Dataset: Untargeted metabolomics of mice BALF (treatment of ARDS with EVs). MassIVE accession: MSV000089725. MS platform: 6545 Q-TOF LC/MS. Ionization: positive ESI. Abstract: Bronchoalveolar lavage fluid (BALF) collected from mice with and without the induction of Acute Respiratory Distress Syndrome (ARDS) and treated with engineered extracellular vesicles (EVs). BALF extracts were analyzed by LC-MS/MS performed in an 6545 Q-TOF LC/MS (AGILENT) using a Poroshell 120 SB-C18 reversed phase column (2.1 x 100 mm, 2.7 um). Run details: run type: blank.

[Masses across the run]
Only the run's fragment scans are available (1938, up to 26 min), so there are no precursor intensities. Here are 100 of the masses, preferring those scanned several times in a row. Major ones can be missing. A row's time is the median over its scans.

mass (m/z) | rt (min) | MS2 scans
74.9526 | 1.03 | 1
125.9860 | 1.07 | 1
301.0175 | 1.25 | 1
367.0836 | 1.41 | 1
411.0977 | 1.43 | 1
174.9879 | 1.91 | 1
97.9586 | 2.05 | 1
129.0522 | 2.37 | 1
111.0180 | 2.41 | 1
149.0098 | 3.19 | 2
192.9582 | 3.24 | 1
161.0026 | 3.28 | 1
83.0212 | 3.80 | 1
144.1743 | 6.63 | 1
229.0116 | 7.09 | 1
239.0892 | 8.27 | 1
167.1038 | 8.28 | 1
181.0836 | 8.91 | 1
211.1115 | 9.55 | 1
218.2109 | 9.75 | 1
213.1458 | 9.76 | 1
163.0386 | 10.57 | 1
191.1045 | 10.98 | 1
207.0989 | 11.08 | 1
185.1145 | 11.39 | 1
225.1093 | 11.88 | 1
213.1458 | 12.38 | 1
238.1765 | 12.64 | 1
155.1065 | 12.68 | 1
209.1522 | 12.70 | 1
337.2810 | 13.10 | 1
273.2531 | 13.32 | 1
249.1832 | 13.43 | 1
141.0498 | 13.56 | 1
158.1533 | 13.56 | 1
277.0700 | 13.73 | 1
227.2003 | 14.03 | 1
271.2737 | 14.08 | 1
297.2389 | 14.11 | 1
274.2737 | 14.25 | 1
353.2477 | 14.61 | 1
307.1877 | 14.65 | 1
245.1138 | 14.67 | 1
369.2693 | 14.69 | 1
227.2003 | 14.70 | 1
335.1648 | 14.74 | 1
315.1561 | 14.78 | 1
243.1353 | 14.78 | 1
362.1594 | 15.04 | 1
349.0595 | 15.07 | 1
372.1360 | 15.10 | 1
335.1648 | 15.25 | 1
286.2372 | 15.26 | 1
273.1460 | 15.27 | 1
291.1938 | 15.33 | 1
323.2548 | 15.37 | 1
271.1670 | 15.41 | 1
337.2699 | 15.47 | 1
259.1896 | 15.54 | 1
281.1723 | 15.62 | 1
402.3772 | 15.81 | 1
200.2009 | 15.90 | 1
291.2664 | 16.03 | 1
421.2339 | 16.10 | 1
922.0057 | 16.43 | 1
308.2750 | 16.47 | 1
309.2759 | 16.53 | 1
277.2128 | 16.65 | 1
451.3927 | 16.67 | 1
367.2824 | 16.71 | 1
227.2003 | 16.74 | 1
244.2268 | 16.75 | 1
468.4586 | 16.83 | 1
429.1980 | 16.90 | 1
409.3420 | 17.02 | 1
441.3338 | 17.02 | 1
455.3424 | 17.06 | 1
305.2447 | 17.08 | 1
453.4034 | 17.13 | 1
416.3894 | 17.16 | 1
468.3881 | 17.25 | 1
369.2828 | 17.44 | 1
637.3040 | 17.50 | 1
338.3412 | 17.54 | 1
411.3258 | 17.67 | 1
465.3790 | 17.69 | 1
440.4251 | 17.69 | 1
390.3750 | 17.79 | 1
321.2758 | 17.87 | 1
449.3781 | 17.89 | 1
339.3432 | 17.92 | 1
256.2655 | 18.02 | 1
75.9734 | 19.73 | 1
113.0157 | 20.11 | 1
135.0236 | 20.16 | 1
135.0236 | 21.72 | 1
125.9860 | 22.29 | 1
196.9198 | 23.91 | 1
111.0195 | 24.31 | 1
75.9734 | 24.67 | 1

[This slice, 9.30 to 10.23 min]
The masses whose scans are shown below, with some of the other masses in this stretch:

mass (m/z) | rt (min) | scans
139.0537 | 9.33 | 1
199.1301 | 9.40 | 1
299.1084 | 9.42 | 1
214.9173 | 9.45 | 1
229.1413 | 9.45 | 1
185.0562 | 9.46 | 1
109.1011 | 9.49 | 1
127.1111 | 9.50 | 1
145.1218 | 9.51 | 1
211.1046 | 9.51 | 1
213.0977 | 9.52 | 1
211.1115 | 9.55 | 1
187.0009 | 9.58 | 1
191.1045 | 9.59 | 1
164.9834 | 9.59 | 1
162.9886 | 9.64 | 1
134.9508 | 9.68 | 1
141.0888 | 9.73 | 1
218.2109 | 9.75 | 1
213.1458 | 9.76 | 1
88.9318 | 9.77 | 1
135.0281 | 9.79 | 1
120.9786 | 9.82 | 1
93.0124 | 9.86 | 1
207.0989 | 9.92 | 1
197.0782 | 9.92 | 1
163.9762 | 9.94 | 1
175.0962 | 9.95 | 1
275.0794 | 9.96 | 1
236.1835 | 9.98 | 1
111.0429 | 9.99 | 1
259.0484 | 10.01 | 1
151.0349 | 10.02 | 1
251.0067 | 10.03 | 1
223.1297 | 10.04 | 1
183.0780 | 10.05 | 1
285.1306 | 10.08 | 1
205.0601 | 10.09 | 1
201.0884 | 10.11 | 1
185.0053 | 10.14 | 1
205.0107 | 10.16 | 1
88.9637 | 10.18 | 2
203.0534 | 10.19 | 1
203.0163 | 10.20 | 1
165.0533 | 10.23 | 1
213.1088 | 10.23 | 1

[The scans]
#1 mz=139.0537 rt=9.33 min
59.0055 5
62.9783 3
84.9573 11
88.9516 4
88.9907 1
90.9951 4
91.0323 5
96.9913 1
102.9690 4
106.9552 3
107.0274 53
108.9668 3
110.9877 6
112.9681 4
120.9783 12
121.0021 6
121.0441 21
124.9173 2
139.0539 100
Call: Formula candidates: C3H11N2O2S+, score 0.43. Losses from the precursor: CH4O to 107.0274.

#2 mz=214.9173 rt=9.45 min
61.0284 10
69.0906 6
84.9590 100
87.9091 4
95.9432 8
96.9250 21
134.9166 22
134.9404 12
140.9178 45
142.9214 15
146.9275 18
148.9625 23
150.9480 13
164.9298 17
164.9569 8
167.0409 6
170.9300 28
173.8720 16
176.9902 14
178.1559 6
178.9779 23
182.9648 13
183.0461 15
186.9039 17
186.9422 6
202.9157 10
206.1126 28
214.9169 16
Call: Reads as inorganic or metal-containing ion. This scan alone may not settle the call.

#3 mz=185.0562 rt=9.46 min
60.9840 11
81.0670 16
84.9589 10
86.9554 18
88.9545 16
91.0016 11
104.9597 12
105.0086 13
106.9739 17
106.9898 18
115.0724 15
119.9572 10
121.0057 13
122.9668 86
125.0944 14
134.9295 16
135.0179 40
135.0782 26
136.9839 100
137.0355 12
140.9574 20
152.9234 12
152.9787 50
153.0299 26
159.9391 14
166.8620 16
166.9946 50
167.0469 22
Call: Likely formula C7H8N2O4 ([M+H]+, ion C7H9N2O4+). Much of the strong signal is not assigned to this ion.

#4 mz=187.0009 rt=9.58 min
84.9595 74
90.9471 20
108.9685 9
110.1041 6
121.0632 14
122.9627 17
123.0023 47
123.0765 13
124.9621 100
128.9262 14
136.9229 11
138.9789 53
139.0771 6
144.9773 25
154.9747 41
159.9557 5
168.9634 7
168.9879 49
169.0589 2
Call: Tentative composition C3H8O7P+.

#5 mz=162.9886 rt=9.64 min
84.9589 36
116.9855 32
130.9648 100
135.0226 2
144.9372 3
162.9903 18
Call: Reads as inorganic or metal-containing ion.

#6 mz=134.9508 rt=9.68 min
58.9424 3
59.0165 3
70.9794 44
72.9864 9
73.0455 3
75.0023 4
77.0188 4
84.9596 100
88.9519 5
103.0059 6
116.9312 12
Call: Reads as inorganic or metal-containing ion.

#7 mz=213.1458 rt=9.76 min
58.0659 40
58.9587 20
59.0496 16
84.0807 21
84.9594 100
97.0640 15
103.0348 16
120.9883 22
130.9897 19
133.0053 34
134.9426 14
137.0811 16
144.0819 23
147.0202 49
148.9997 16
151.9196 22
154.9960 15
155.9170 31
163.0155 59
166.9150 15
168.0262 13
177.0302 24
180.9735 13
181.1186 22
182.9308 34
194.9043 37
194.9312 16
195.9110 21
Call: Losses from the precursor: CH4O to 181.1186.

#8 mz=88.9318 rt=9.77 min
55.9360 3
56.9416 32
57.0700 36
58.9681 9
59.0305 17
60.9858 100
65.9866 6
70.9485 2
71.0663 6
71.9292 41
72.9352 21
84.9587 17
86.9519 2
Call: Reads as inorganic or metal-containing ion.

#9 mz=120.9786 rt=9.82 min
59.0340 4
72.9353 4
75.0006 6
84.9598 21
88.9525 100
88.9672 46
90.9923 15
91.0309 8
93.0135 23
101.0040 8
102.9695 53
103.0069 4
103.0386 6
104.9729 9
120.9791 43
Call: Losses from the precursor: CH4O to 88.9525.

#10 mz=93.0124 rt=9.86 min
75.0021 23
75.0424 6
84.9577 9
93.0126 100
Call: Likely formula CH4N2OS ([M+H]+, ion CH5N2OS+).
Ranked candidates for CH4N2OS [M+H]+:
  hydroxythiourea, NC(=S)NO, p=0.37
  hydroxy carbamimidothioate, N=C(N)SO, p=0.03
  none of these, p=0.60

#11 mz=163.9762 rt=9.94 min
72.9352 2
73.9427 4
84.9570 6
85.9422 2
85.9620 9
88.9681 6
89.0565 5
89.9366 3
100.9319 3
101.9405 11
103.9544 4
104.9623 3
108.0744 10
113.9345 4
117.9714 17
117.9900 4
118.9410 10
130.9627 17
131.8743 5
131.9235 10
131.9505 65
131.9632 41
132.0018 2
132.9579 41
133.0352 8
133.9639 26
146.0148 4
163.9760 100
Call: Reads as inorganic or metal-containing ion.

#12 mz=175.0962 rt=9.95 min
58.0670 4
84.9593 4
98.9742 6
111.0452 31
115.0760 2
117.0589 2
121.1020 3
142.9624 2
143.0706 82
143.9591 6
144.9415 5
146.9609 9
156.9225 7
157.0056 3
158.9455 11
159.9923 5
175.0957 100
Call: Tentative composition C8H15O4+.
Ranked candidates for C8H14O4 [M+H]+:
  Dimethyl adipate, COC(=O)CCCCC(=O)OC, p=0.38
  none of these, p=0.62
Peak assignments:
  111.0452 C6H7O2+
  143.0706 C7H11O3+
  175.0957 C8H15O4+ precursor

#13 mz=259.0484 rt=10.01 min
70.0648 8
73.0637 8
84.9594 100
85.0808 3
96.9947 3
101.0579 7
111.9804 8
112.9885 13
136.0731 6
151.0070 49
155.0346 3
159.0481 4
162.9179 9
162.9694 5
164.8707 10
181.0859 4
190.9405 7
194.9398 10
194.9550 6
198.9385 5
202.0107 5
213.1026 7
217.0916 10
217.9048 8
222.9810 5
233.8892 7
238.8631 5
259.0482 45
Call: Losses from the precursor: C6H10O4 to 112.9885.

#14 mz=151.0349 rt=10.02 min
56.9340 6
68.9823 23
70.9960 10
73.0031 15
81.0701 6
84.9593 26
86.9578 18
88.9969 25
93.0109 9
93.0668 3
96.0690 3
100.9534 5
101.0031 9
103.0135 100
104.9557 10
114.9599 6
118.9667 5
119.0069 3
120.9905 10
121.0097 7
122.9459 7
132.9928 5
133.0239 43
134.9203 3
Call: Losses from the precursor: H2O to 133.0239.

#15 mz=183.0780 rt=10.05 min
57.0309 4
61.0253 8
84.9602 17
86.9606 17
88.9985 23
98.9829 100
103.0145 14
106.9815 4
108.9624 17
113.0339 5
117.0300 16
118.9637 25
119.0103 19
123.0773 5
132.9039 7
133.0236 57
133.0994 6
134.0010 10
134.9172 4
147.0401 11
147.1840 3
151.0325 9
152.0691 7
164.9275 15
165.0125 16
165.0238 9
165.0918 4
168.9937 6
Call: Tentative composition C6H16O4P+. Much of the strong signal is not assigned to this ion.

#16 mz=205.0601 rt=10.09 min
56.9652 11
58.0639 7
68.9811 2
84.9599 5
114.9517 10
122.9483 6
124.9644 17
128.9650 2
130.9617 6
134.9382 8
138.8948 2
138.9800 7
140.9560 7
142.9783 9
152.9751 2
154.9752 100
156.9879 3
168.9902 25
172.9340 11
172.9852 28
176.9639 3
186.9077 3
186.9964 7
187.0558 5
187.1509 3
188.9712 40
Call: Likely calcium adduct ion: CaC4H16NO4Na+.

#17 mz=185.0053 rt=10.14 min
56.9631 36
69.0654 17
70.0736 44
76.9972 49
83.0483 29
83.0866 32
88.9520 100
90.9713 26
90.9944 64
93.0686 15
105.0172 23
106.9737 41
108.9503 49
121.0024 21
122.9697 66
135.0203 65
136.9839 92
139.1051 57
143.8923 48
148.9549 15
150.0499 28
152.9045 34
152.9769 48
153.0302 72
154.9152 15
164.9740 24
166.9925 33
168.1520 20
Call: Unassigned.

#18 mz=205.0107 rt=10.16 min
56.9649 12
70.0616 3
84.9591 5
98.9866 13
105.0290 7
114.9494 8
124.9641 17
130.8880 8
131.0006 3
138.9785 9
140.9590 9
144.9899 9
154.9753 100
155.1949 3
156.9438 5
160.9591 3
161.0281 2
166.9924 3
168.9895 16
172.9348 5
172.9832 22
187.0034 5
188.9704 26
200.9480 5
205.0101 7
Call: Reads as inorganic or metal-containing ion.

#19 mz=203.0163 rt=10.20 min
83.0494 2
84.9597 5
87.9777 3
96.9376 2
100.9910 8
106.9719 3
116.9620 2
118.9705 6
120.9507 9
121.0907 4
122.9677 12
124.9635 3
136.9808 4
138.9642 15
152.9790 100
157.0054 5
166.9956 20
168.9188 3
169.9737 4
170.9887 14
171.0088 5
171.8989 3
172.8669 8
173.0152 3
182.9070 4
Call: Reads as inorganic or metal-containing ion.

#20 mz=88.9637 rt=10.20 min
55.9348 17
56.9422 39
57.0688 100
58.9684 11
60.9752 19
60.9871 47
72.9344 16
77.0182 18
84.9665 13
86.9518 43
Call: Reads as inorganic or metal-containing ion.

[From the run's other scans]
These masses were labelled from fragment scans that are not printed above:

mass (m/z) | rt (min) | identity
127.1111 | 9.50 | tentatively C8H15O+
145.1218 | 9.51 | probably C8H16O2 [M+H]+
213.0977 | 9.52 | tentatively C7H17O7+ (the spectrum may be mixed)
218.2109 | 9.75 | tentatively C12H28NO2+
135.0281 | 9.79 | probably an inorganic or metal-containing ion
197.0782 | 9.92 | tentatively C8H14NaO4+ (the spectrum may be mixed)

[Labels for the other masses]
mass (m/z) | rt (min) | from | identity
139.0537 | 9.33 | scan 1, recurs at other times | unlabelled (perhaps background, or a peak's tail)
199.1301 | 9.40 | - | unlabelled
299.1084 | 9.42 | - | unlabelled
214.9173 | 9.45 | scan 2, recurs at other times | probably an inorganic or metal-containing ion (perhaps background, or a peak's tail)
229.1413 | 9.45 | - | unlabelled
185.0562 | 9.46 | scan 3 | probably C7H8N2O4 [M+H]+ (the spectrum may be mixed)
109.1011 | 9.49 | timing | probably [M+H-2H2O]+ of the molecule that gives 145.1218 (C8H16O2)
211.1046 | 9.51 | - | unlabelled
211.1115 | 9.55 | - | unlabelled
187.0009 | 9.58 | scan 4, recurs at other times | tentatively C3H8O7P+ (perhaps background, or a peak's tail)
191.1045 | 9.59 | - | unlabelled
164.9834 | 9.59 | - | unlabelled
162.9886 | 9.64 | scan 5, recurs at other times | probably an inorganic or metal-containing ion (perhaps background, or a peak's tail)
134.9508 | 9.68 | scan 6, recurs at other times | probably an inorganic or metal-containing ion (perhaps background, or a peak's tail)
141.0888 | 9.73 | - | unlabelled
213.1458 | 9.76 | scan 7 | unlabelled
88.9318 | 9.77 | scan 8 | probably an inorganic or metal-containing ion
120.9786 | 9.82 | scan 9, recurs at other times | unlabelled (perhaps background, or a peak's tail)
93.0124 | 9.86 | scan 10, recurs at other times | probably CH4N2OS [M+H]+ (perhaps background, or a peak's tail)
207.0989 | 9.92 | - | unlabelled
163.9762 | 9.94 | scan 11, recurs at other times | probably an inorganic or metal-containing ion (perhaps background, or a peak's tail)
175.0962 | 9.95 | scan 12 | tentatively C8H15O4+
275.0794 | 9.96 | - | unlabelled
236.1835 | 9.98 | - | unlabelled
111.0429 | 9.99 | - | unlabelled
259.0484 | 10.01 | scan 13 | unlabelled
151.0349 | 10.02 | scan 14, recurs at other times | unlabelled (perhaps background, or a peak's tail)
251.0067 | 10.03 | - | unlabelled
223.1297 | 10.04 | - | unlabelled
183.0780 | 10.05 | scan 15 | tentatively C6H16O4P+ (the spectrum may be mixed)
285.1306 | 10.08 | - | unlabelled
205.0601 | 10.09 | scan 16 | probably a calcium adduct ion
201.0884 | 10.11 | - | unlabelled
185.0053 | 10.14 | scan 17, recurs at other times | unlabelled (perhaps background, or a peak's tail)
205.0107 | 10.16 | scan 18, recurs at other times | probably an inorganic or metal-containing ion (perhaps background, or a peak's tail)
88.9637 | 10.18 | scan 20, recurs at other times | probably an inorganic or metal-containing ion (perhaps background, or a peak's tail)
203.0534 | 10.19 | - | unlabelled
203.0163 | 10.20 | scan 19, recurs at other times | probably an inorganic or metal-containing ion (perhaps background, or a peak's tail)
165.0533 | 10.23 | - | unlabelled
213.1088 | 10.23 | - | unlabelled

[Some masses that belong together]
- At 9.51 min, 2 masses probably come from one molecule, C8H16O2: 145.1218 [M+H]+ and 109.1011 [M+H-2H2O]+.